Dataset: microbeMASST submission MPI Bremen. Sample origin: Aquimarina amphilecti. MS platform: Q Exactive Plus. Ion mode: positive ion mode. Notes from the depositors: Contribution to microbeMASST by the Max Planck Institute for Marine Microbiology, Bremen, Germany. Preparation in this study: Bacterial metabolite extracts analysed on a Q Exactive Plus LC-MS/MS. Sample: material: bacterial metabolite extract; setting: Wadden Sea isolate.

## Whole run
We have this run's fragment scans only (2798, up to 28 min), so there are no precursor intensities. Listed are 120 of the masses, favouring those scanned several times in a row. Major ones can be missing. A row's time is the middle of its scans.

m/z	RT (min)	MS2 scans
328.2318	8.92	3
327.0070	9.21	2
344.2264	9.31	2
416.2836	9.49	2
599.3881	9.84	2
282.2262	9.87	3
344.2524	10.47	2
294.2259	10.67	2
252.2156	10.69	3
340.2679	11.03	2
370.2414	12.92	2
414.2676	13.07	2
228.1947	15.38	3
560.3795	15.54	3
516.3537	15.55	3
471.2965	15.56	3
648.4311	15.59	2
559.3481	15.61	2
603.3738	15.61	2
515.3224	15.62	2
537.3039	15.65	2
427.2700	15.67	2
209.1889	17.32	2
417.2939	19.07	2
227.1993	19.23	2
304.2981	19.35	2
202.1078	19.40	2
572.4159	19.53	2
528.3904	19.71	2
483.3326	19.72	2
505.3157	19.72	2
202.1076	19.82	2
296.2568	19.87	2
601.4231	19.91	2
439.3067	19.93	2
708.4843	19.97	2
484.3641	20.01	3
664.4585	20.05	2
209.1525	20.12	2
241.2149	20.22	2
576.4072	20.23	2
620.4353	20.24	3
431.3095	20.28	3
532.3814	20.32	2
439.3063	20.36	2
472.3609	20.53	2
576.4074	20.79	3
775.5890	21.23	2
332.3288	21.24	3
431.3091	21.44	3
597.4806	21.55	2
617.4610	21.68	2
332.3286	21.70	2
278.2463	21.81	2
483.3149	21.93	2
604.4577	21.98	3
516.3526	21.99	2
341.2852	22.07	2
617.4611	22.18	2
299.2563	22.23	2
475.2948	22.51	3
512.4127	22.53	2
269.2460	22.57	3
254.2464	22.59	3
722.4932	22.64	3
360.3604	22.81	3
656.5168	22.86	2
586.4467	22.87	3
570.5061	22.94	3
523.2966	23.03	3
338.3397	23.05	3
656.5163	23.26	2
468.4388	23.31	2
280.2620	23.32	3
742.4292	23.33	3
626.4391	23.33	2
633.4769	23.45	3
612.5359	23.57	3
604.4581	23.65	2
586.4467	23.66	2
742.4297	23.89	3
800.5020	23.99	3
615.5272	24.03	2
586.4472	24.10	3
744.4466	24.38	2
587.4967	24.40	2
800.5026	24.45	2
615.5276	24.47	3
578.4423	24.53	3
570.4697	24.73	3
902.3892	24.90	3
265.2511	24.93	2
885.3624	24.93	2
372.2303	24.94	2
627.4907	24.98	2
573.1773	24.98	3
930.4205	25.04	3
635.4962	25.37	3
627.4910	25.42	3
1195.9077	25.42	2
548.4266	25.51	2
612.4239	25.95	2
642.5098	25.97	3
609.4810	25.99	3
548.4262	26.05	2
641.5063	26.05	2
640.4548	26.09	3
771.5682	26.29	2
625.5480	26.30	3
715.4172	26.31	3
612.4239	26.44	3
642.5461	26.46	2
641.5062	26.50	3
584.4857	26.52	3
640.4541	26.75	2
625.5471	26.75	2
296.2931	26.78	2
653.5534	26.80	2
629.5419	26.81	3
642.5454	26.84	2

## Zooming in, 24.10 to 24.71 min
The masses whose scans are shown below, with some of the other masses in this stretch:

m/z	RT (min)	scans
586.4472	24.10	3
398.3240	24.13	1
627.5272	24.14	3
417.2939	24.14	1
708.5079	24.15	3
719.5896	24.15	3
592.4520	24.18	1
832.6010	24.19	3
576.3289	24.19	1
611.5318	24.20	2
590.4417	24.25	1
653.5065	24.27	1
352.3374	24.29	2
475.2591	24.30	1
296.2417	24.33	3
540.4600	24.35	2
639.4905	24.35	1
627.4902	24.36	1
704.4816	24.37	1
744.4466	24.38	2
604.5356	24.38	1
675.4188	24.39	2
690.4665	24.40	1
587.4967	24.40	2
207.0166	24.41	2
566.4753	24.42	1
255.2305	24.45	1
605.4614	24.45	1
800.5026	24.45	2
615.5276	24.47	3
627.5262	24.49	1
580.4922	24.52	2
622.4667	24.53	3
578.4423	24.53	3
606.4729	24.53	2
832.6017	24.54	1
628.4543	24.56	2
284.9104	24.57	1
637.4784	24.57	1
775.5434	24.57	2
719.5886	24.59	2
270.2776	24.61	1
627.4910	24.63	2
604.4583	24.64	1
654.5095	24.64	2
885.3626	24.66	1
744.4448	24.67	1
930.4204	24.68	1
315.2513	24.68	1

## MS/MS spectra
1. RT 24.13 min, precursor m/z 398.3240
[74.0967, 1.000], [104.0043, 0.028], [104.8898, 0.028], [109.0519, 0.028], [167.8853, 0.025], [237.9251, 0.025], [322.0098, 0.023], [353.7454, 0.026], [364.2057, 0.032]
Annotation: Best ion formula, uncertain: C23H44NO4+.
Annotated peaks: 74.0967: C4H12N+

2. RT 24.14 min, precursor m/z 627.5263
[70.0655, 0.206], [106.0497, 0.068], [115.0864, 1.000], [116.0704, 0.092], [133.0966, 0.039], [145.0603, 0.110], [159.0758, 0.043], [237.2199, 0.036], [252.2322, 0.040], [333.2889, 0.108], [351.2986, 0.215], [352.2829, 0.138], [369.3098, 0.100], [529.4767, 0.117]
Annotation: Ion C36H71N2O6+, likely [M+H]+ of C36H70N2O6; structure open. Class: Carboxylic acids and derivatives.
Annotated peaks: 369.3098: C21H41N2O3+ | 352.2829: C21H38NO3+ | 333.2889: C21H37N2O+ | 159.0758: C6H11N2O3+ | 145.0603: C5H9N2O3+ | 116.0704: C5H10NO2+ | 115.0864: C5H11N2O+ | 106.0497: C3H8NO3+ | 70.0655: C4H8N+

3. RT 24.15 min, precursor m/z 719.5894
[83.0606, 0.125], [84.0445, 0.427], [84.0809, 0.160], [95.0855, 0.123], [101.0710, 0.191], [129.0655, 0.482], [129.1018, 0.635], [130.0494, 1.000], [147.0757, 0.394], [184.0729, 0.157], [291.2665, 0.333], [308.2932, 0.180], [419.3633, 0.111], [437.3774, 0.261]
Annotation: By mass alone: 147.0757 C5H11N2O3+, 130.0494 C5H8NO3+, 129.1018 C6H13N2O+, 129.0655 C5H9N2O2+, 101.0710 C4H9N2O+, 95.0855 C7H11+, 84.0809 C5H10N+, 84.0445 C4H6NO+, 83.0606 C4H7N2+. Possible markers: 84.0809 (lysine or pipecolate immonium), 84.0445 (glutamate or glutamine fragment). Formula: undetermined. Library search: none.

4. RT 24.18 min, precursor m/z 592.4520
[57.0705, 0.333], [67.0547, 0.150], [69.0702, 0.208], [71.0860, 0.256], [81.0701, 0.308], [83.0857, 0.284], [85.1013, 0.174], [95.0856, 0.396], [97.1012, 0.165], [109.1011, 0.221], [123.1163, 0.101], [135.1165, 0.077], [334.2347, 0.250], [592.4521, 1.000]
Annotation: By mass alone: 135.1165 C10H15+, 123.1163 C9H15+, 109.1011 C8H13+, 97.1012 C7H13+, 95.0856 C7H11+, 85.1013 C6H13+, 83.0857 C6H11+, 81.0701 C6H9+, 71.0860 C5H11+, 69.0702 C5H9+, 67.0547 C5H7+. Formula: undetermined. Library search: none.

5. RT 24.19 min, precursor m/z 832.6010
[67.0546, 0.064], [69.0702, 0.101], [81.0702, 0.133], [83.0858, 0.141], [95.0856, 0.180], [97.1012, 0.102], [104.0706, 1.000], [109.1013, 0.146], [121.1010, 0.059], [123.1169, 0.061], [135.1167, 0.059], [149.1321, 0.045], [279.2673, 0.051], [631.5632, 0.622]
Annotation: By mass alone: 135.1167 C10H15+, 123.1169 C9H15+, 121.1010 C9H13+, 109.1013 C8H13+, 104.0706 C4H10NO2+, 97.1012 C7H13+, 95.0856 C7H11+, 83.0858 C6H11+, 81.0702 C6H9+, 69.0702 C5H9+, 67.0546 C5H7+. Formula: undetermined. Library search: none.

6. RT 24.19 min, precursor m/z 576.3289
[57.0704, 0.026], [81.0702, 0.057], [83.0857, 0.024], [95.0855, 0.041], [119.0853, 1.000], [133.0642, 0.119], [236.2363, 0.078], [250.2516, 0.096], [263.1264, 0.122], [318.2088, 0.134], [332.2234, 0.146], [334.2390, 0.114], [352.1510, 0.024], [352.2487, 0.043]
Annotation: By mass alone: 119.0853 C9H11+, 81.0702 C6H9+. Formula: undetermined. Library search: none.

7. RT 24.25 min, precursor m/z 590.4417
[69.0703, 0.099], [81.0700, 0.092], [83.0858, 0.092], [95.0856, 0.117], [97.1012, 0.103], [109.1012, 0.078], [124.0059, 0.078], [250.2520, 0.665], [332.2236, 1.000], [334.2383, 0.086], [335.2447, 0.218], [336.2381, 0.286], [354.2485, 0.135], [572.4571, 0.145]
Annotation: Tentatively CC(C)CCCCCCCCCC=CC(O)C(CS(=O)(=O)O)NC(=O)C(O)CCCCCCCCCCC(C)C or a related isomer (C32H63NO6S, [M+H]+). Class: Fatty Acyls.
Structure candidates, most likely first: 0.25 CC(C)CCCCCCCCCC=CC(O)C(CS(=O)(=O)O)NC(=O)C(O)CCCCCCCCCCC(C)C as [M+H]+ | 0.10 CCCCCCCCCCCCC=CC(O)C(CS(=O)(=O)O)NC(=O)C(O)CCCCCCCCCCCCC as [M+H]+ | 0.03 RIF-1, CC(C)CCCCCCCCCCC(O)C(=O)NC(CS(=O)(=O)O)C(O)CC(O)CCCCCCCCCC(C)C as [M+H-H2O]+ | 0.62 none of these
Annotated peaks: 336.2381: C16H34NO6+ | 332.2236: C17H34NO3S+ | 250.2520: C17H32N+ | 124.0059: C2H6NO3S+ | 109.1012: C8H13+ | 97.1012: C7H13+ | 95.0856: C7H11+ | 83.0858: C6H11+ | 81.0700: C6H9+ | 69.0703: C5H9+

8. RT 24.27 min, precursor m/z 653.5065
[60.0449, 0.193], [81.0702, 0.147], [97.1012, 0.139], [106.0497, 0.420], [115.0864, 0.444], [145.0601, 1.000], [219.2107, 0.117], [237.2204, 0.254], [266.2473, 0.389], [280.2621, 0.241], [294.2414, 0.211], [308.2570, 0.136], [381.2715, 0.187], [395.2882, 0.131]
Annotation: Ion C37H69N2O7+, likely [M+H]+ of C37H68N2O7; structure open.
Structure candidates for C37H68N2O7 [M+H]+, most likely first: 0.20 CC(C)CCCCCCCC=CCCC(=O)OC(CCCCCCCCCCCC(C)C)CC(=O)NCC(=O)NC(CO)C(=O)O | 0.16 CCCCCCC=CCCCCCCCC(=O)OC(CCCCCCCC)CCCCCCC(=O)NCC(=O)NC(CO)C(=O)O | 0.64 none of these
Annotated peaks: 308.2570: C19H34NO2+ | 294.2414: C18H32NO2+ | 280.2621: C18H34NO+ | 266.2473: C17H32NO+ | 237.2204: C16H29O+ | 219.2107: C16H27+ | 145.0601: C5H9N2O3+ | 115.0864: C5H11N2O+ | 106.0497: C3H8NO3+ | 97.1012: C7H13+ | 81.0702: C6H9+ | 60.0449: C2H6NO+

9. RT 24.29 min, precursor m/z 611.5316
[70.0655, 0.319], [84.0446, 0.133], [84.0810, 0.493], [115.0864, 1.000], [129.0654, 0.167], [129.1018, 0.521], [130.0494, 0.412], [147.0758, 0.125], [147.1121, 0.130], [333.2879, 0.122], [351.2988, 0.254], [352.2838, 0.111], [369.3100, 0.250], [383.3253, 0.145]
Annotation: [M+H]+ of C36H70N2O5; probably (3-(tetradecanoyloxy)hexadecanoyl)lysine, CCCCCCCCCCCCCC(=O)OC(CCCCCCCCCCCCC)CC(=O)NC(CCCCN)C(=O)O or a near isomer.
Annotated peaks: 383.3253: C22H43N2O3+ | 369.3100: C21H41N2O3+ | 352.2838: C21H38NO3+ | 351.2988: C21H39N2O2+ | 147.1121: C6H15N2O2+ | 147.0758: C5H11N2O3+ | 130.0494: C5H8NO3+ | 129.1018: C6H13N2O+ | 129.0654: C5H9N2O2+ | 115.0864: C5H11N2O+ | 84.0810: C5H10N+ | 84.0446: C4H6NO+ | 70.0655: C4H8N+

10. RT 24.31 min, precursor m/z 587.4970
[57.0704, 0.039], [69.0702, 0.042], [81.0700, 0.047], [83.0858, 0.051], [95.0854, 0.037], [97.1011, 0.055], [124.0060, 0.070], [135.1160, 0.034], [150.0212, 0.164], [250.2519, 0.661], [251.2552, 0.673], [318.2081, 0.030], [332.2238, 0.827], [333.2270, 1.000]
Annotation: By mass alone: 97.1011 C7H13+, 83.0858 C6H11+. Formula: undetermined. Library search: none.

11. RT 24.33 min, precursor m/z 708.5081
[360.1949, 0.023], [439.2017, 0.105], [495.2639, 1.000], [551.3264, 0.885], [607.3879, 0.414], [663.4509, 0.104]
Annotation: Tentative formulas, best first: C44H71NO4P+, score 0.11. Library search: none.

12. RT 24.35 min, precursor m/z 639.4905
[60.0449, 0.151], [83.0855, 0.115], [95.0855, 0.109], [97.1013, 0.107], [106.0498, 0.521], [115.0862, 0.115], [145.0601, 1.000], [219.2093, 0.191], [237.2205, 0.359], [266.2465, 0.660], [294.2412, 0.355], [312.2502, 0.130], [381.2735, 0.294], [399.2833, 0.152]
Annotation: Ion C36H67N2O7+, likely [M+H]+ of C36H66N2O7; structure open. Class: Carboxylic acids and derivatives.
Annotated peaks: 399.2833: C21H39N2O5+ | 381.2735: C21H37N2O4+ | 294.2412: C18H32NO2+ | 266.2465: C17H32NO+ | 237.2205: C16H29O+ | 145.0601: C5H9N2O3+ | 115.0862: C5H11N2O+ | 106.0498: C3H8NO3+ | 97.1013: C7H13+ | 95.0855: C7H11+ | 83.0855: C6H11+ | 60.0449: C2H6NO+

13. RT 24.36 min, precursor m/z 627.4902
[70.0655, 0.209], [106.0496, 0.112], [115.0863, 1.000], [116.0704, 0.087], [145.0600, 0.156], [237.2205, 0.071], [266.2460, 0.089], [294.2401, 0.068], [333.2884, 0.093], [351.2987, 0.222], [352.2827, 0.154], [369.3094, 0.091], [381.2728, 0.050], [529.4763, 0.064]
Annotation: Ion C35H67N2O7+, likely [M+H]+ of C35H66N2O7; structure open.
Annotated peaks: 381.2728: C21H37N2O4+ | 369.3094: C21H41N2O3+ | 352.2827: C21H38NO3+ | 351.2987: C21H39N2O2+ | 333.2884: C21H37N2O+ | 237.2205: C16H29O+ | 145.0600: C5H9N2O3+ | 116.0704: C5H10NO2+ | 115.0863: C5H11N2O+ | 106.0496: C3H8NO3+ | 70.0655: C4H8N+

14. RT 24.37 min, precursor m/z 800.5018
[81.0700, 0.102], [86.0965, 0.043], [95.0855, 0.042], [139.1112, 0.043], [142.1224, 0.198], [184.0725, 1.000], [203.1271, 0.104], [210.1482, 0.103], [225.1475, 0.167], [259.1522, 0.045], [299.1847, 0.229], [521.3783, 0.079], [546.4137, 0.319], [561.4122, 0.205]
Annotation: A weak lead: PS 36:4;O, C42H74NO11P, [M+H]+.
Annotated peaks: 561.4122: C34H57O6+ | 546.4137: C33H56NO5+ | 299.1847: C16H27O5+ | 225.1475: C13H21O3+ | 210.1482: C12H20NO2+ | 203.1271: C10H19O4+ | 184.0725: C5H15NO4P+ | 142.1224: C8H16NO+ | 139.1112: C9H15O+ | 95.0855: C7H11+ | 86.0965: C5H12N+ | 81.0700: C6H9+

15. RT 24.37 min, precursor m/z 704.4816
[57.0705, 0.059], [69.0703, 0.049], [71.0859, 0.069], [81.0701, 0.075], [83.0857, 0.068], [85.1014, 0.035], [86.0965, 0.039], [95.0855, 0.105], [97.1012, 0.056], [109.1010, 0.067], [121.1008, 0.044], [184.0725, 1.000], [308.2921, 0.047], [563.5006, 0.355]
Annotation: A weak lead: PS 31:0, C37H72NO10P, [M+H-H2O]+.
Annotated peaks: 563.5006: C36H67O4+ | 184.0725: C5H15NO4P+ | 121.1008: C9H13+ | 109.1010: C8H13+ | 97.1012: C7H13+ | 95.0855: C7H11+ | 83.0857: C6H11+ | 81.0701: C6H9+ | 71.0859: C5H11+ | 69.0703: C5H9+ | 57.0705: C4H9+

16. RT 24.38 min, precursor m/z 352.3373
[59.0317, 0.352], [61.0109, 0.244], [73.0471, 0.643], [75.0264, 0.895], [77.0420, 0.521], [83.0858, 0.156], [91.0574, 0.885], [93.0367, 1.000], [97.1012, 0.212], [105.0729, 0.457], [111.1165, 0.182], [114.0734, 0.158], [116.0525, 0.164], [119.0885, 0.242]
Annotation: By mass alone: 111.1165 C8H15+, 97.1012 C7H13+, 83.0858 C6H11+. Formula: undetermined. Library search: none.

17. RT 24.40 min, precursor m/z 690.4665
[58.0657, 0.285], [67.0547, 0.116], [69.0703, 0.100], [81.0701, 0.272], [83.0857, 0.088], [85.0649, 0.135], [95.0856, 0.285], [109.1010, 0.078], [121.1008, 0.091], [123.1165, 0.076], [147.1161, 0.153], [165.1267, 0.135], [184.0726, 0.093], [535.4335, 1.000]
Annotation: Ion C36H69NO9P+, likely [M+H]+ of C36H68NO9P; structure open. Class: Glycerophospholipids.
Annotated peaks: 535.4335: C33H59O5+ | 184.0726: C5H15NO4P+ | 165.1267: C11H17O+ | 147.1161: C11H15+ | 123.1165: C9H15+ | 121.1008: C9H13+ | 109.1010: C8H13+ | 95.0856: C7H11+ | 85.0649: C5H9O+ | 83.0857: C6H11+ | 81.0701: C6H9+ | 69.0703: C5H9+ | 67.0547: C5H7+ | 58.0657: C3H8N+

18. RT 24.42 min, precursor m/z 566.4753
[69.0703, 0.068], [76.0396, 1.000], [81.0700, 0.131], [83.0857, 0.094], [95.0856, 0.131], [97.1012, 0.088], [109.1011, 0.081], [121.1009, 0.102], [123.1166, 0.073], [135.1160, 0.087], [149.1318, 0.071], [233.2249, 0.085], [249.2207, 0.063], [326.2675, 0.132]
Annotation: Ion C34H64NO5+, likely [M+H]+ of C34H63NO5; structure open. Class: Carboxylic acids and derivatives.
Structure candidates for C34H63NO5 [M+H]+, most likely first: 0.21 CC(C)CCCCCCCC=CCCC(=O)OC(CCCCCCCCCCCC(C)C)CC(=O)NCC(=O)O | 0.07 CCCCCC=CCCCCCCCC(=O)OC(CCCCCCCC)CCCCCCCC(=O)NCC(=O)O | 0.03 2-[8-[(Z)-hexadec-9-enoyl]oxyhexadecanoylamino]acetic acid, CCCCCCC=CCCCCCCCC(=O)OC(CCCCCCCC)CCCCCCC(=O)NCC(=O)O | 0.69 none of these
Annotated peaks: 326.2675: C19H36NO3+ | 249.2207: C17H29O+ | 149.1318: C11H17+ | 135.1160: C10H15+ | 123.1166: C9H15+ | 121.1009: C9H13+ | 109.1011: C8H13+ | 97.1012: C7H13+ | 95.0856: C7H11+ | 83.0857: C6H11+ | 81.0700: C6H9+ | 76.0396: C2H6NO2+ | 69.0703: C5H9+

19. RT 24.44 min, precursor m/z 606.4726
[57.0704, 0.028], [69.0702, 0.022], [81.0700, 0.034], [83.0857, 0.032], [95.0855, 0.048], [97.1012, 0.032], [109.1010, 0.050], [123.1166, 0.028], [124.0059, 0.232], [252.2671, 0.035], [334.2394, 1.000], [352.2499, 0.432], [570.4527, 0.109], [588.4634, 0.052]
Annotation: Ion C33H68NO6S+, likely [M+H]+ of C33H67NO6S; structure open. Class: Fatty Acyls.
Structure candidates for C33H67NO6S [M+H]+, most likely first: 0.07 CC(C)CCCCCCCCCCCC(O)C(=O)NC(CS(=O)(=O)O)C(O)CCCCCCCCCCCC(C)C (in silico) | 0.04 CCCCCCCCCCCCCCC(O)C(=O)NC(CS(=O)(=O)O)C(O)CCCCCCCCCCCCCC | 0.89 none of these
Annotated peaks: 588.4634: C33H66NO5S+ | 570.4527: C33H64NO4S+ | 352.2499: C17H38NO4S+ | 334.2394: C17H36NO3S+ | 124.0059: C2H6NO3S+ | 109.1010: C8H13+ | 95.0855: C7H11+

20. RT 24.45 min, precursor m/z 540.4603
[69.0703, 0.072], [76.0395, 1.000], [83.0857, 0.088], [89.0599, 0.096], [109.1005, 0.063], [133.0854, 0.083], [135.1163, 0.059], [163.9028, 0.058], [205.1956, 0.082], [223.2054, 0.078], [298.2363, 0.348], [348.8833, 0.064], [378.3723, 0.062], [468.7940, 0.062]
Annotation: Tentatively CC(C)CCCCCCCCCCCC(=O)OC(CCCCCCCCCC(C)C)CC(=O)NCC(=O)O or a related isomer (C32H61NO5, [M+H]+). Class: Carboxylic acids and derivatives.
Structure candidates for C32H61NO5 [M+H]+, most likely first: 0.13 CC(C)CCCCCCCCCCCC(=O)OC(CCCCCCCCCC(C)C)CC(=O)NCC(=O)O | 0.08 2-(8-pentadecanoyloxypentadecanoylamino)acetic acid, CCCCCCCCCCCCCCC(=O)OC(CCCCCCC)CCCCCCC(=O)NCC(=O)O | 0.05 2-(8-tetradecanoyloxyhexadecanoylamino)acetic acid, CCCCCCCCCCCCCC(=O)OC(CCCCCCCC)CCCCCCC(=O)NCC(=O)O | 0.04 CC(C)CCCCCCCCCCC(=O)OC(CCCCCCCCCCC(C)C)CC(=O)NCC(=O)O | 0.70 none of these
Annotated peaks: 378.3723: C25H48NO+ | 298.2363: C17H32NO3+ | 223.2054: C15H27O+ | 205.1956: C15H25+ | 135.1163: C10H15+ | 109.1005: C8H13+ | 83.0857: C6H11+ | 76.0395: C2H6NO2+ | 69.0703: C5H9+

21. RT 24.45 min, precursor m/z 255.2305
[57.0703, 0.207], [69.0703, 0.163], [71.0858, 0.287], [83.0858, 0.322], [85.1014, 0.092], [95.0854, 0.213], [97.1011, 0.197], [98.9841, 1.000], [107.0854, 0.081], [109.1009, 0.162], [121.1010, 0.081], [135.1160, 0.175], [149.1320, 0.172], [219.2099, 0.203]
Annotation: Composition C16H31O2+; not identified further. Class: Fatty Acyls.
Annotated peaks: 219.2099: C16H27+ | 135.1160: C10H15+ | 121.1010: C9H13+ | 109.1009: C8H13+ | 107.0854: C8H11+ | 97.1011: C7H13+ | 95.0854: C7H11+ | 85.1014: C6H13+ | 83.0858: C6H11+ | 71.0858: C5H11+ | 69.0703: C5H9+ | 57.0703: C4H9+

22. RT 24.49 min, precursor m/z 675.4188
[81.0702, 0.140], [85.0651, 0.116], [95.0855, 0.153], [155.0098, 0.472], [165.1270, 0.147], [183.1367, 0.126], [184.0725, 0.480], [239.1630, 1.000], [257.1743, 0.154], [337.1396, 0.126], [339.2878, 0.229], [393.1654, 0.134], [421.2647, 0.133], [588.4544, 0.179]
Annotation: By mass alone: 165.1270 C11H17O+, 95.0855 C7H11+, 85.0651 C5H9O+, 81.0702 C6H9+. Formula: undetermined. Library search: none.

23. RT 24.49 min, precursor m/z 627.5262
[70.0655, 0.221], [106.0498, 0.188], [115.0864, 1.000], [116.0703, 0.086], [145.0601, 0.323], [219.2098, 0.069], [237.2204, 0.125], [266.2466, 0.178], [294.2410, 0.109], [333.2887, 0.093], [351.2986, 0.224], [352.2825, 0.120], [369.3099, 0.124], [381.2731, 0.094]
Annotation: Ion C36H71N2O6+, likely [M+H]+ of C36H70N2O6; structure open.
Annotated peaks: 369.3099: C21H41N2O3+ | 333.2887: C21H37N2O+ | 266.2466: C17H32NO+ | 237.2204: C16H29O+ | 219.2098: C16H27+ | 145.0601: C5H9N2O3+ | 116.0703: C5H10NO2+ | 115.0864: C5H11N2O+ | 106.0498: C3H8NO3+ | 70.0655: C4H8N+

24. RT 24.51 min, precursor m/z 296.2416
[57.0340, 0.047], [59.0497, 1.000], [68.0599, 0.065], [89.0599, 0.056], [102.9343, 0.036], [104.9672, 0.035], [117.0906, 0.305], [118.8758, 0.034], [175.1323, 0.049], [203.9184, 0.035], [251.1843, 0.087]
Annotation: Ion C14H34NO5+, likely [M+NH4]+ of C14H30O5; structure open.
Structure candidates for C14H30O5 [M+NH4]+, most likely first: 0.27 CCOCC(C)OCC(C)OCC(C)OCC(C)O | 0.08 2-[2-[2-(2-ethoxypropoxy)propoxy]propoxy]propan-1-ol, CCOC(C)COC(C)COC(C)COC(C)CO | 0.03 CCOCCCOCCCOCCCOCCCO (in silico) | 0.62 none of these
Annotated peaks: 251.1843: C12H27O5+ | 117.0906: C6H13O2+ | 89.0599: C4H9O2+ | 59.0497: C3H7O+ | 57.0340: C3H5O+

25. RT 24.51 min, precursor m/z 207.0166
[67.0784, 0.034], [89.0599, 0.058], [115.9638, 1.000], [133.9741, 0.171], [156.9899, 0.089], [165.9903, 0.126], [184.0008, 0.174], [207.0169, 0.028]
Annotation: Reads as inorganic or metal-containing ion.

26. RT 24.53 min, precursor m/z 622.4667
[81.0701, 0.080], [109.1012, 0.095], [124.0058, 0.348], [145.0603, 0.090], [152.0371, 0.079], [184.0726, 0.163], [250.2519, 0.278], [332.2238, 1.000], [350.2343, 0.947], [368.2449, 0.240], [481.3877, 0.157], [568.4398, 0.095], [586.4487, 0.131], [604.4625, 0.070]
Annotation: Neutral losses: 2 H2O to 586.4487. By mass alone: 145.0603 C5H9N2O3+, 109.1012 C8H13+, 81.0701 C6H9+. Formula: undetermined. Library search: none.

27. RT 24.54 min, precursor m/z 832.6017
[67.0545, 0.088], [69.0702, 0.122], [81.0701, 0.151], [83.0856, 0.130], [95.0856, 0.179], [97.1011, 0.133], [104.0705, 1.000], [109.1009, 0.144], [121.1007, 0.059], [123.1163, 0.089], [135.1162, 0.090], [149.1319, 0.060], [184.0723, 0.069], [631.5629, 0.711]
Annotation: By mass alone: 149.1319 C11H17+, 135.1162 C10H15+, 123.1163 C9H15+, 121.1007 C9H13+, 109.1009 C8H13+, 104.0705 C4H10NO2+, 97.1011 C7H13+, 95.0856 C7H11+, 83.0856 C6H11+, 81.0701 C6H9+, 69.0702 C5H9+, 67.0545 C5H7+. Formula: undetermined. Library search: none.

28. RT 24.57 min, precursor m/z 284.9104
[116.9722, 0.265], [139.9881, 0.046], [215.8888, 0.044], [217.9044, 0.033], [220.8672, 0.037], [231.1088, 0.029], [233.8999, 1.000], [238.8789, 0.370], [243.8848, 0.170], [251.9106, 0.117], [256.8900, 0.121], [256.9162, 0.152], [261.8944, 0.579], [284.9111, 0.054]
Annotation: Reads as inorganic or metal-containing ion.

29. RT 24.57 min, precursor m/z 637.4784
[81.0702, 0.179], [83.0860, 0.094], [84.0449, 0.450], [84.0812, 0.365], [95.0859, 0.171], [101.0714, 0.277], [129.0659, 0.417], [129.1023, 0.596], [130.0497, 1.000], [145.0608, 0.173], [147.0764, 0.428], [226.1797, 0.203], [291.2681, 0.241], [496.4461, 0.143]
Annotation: By mass alone: 147.0764 C5H11N2O3+, 145.0608 C5H9N2O3+, 130.0497 C5H8NO3+, 129.1023 C6H13N2O+, 129.0659 C5H9N2O2+, 101.0714 C4H9N2O+, 95.0859 C7H11+, 84.0812 C5H10N+, 84.0449 C4H6NO+, 83.0860 C6H11+, 81.0702 C6H9+. Possible markers: 84.0812 (lysine or pipecolate immonium), 84.0449 (glutamate or glutamine fragment). Formula: undetermined. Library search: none.

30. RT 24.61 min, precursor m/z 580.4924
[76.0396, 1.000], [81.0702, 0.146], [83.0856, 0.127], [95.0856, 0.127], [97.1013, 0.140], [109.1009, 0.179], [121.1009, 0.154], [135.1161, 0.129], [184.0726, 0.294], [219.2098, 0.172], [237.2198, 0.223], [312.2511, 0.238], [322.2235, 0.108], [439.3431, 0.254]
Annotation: Tentatively 2-[9-[(Z)-hexadec-9-enoyl]oxyheptadecanoylamino]acetic acid, CCCCCCC=CCCCCCCCC(=O)OC(CCCCCCCC)CCCCCCCC(=O)NCC(=O)O or a related isomer (C35H65NO5, [M+H]+). Class: Carboxylic acids and derivatives.
Structure candidates for C35H65NO5 [M+H]+, most likely first: 0.12 2-[9-[(Z)-hexadec-9-enoyl]oxyheptadecanoylamino]acetic acid, CCCCCCC=CCCCCCCCC(=O)OC(CCCCCCCC)CCCCCCCC(=O)NCC(=O)O | 0.07 2-[8-[(Z)-heptadec-9-enoyl]oxyhexadecanoylamino]acetic acid, CCCCCCCC=CCCCCCCCC(=O)OC(CCCCCCCC)CCCCCCC(=O)NCC(=O)O | 0.81 none of these
Annotated peaks: 219.2098: C16H27+ | 135.1161: C10H15+ | 121.1009: C9H13+ | 109.1009: C8H13+ | 97.1013: C7H13+ | 95.0856: C7H11+ | 83.0856: C6H11+ | 81.0702: C6H9+ | 76.0396: C2H6NO2+

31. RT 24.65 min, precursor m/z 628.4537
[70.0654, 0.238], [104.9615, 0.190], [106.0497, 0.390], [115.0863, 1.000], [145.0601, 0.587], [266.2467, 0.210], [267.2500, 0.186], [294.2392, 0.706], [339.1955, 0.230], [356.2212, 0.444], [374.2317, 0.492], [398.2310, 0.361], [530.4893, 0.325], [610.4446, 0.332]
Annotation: Best ion formula, uncertain: C36H63NNaO6+. This ion alone may not settle the call.
Annotated peaks: 610.4446: C36H61NNaO5+ | 398.2310: C22H33NNaO4+ | 374.2317: C22H32NO4+ | 339.1955: C22H27O3+ | 294.2392: C16H33NNaO2+ | 266.2467: C17H32NO+ | 106.0497: C3H8NO3+ | 70.0654: C4H8N+

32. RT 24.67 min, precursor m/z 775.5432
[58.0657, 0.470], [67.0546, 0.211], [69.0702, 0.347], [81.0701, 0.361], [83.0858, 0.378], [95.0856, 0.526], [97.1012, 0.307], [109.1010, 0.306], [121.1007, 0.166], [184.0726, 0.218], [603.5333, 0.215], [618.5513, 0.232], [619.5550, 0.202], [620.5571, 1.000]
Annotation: Best ion formula, uncertain: C42H80O10P+.
Annotated peaks: 603.5333: C39H71O4+ | 121.1007: C9H13+ | 109.1010: C8H13+ | 97.1012: C7H13+ | 95.0856: C7H11+ | 83.0858: C6H11+ | 81.0701: C6H9+ | 69.0702: C5H9+ | 67.0546: C5H7+

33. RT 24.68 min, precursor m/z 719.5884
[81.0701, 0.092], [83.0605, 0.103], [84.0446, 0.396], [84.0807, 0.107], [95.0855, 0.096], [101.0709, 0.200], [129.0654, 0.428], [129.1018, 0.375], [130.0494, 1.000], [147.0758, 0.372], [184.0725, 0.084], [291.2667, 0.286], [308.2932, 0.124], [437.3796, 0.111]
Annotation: By mass alone: 147.0758 C5H11N2O3+, 130.0494 C5H8NO3+, 129.1018 C6H13N2O+, 129.0654 C5H9N2O2+, 101.0709 C4H9N2O+, 95.0855 C7H11+, 84.0807 C5H10N+, 84.0446 C4H6NO+, 83.0605 C4H7N2+, 81.0701 C6H9+. Possible markers: 84.0446 (glutamate or glutamine fragment). Formula: undetermined. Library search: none.

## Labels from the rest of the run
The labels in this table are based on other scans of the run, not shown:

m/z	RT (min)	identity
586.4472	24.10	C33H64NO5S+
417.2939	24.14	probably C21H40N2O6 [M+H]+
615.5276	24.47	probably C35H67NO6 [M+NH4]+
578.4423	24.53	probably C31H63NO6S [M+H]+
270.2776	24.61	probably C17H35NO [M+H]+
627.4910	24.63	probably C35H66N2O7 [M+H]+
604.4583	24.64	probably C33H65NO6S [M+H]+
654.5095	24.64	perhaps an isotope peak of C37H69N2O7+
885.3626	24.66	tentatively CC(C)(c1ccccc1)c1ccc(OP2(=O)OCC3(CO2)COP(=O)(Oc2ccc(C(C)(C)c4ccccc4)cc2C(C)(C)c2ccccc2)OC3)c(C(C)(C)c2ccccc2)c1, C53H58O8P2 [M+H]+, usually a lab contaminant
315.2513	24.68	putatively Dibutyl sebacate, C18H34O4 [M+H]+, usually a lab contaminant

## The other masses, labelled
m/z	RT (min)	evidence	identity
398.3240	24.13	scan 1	tentatively C23H44NO4+
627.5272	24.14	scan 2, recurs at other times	probably C36H70N2O6 [M+H]+ (perhaps background, or a peak's tail)
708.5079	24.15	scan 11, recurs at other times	unknown (perhaps background, or a peak's tail)
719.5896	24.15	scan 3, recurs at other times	unknown (perhaps background, or a peak's tail)
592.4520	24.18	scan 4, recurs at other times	unknown (perhaps background, or a peak's tail)
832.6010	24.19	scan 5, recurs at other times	unknown (perhaps background, or a peak's tail)
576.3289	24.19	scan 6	unknown
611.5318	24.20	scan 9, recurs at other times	likely (3-(tetradecanoyloxy)hexadecanoyl)lysine or an isomer, C36H70N2O5 [M+H]+ (perhaps background, or a peak's tail)
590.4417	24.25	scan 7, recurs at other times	tentatively CC(C)CCCCCCCCCC=CC(O)C(CS(=O)(=O)O)NC(=O)C(O)CCCCCCCCCCC(C)C or an isomer, C32H63NO6S [M+H]+ (perhaps background, or a peak's tail)
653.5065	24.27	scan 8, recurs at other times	probably C37H68N2O7 [M+H]+ (perhaps background, or a peak's tail)
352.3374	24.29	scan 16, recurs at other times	unknown (perhaps background, or a peak's tail)
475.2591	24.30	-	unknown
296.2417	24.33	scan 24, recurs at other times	probably C14H30O5 [M+NH4]+ (perhaps background, or a peak's tail)
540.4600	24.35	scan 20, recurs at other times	tentatively CC(C)CCCCCCCCCCCC(=O)OC(CCCCCCCCCC(C)C)CC(=O)NCC(=O)O or an isomer, C32H61NO5 [M+H]+ (perhaps background, or a peak's tail)
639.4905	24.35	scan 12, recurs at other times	probably C36H66N2O7 [M+H]+ (perhaps background, or a peak's tail)
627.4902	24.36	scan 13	probably C35H66N2O7 [M+H]+
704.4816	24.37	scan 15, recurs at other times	tentatively PS 31:0, C37H72NO10P [M+H-H2O]+ (perhaps background, or a peak's tail)
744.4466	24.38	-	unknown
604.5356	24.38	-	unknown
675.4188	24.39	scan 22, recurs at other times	unknown (perhaps background, or a peak's tail)
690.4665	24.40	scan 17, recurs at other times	probably C36H68NO9P [M+H]+ (perhaps background, or a peak's tail)
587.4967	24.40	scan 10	unknown
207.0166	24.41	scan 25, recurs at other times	probably an inorganic or metal-containing ion (perhaps background, or a peak's tail)
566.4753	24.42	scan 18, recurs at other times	probably C34H63NO5 [M+H]+ (perhaps background, or a peak's tail)
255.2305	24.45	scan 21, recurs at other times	C16H31O2+ (perhaps background, or a peak's tail)
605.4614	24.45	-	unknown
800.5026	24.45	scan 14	tentatively PS 36:4;O, C42H74NO11P [M+H]+
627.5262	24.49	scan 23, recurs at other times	probably C36H70N2O6 [M+H]+ (perhaps background, or a peak's tail)
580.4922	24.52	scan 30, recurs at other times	tentatively 2-[9-[(Z)-hexadec-9-enoyl]oxyheptadecanoylamino]acetic acid or an isomer, C35H65NO5 [M+H]+ (perhaps background, or a peak's tail)
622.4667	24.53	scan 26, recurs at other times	unknown (perhaps background, or a peak's tail)
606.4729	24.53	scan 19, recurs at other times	probably C33H67NO6S [M+H]+ (perhaps background, or a peak's tail)
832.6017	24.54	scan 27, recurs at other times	unknown (perhaps background, or a peak's tail)
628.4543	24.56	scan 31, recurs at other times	tentatively C36H63NNaO6+ (perhaps background, or a peak's tail)
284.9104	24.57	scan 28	probably an inorganic or metal-containing ion
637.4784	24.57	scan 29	unknown
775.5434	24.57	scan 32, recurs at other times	tentatively C42H80O10P+ (perhaps background, or a peak's tail)
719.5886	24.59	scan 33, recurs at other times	unknown (perhaps background, or a peak's tail)
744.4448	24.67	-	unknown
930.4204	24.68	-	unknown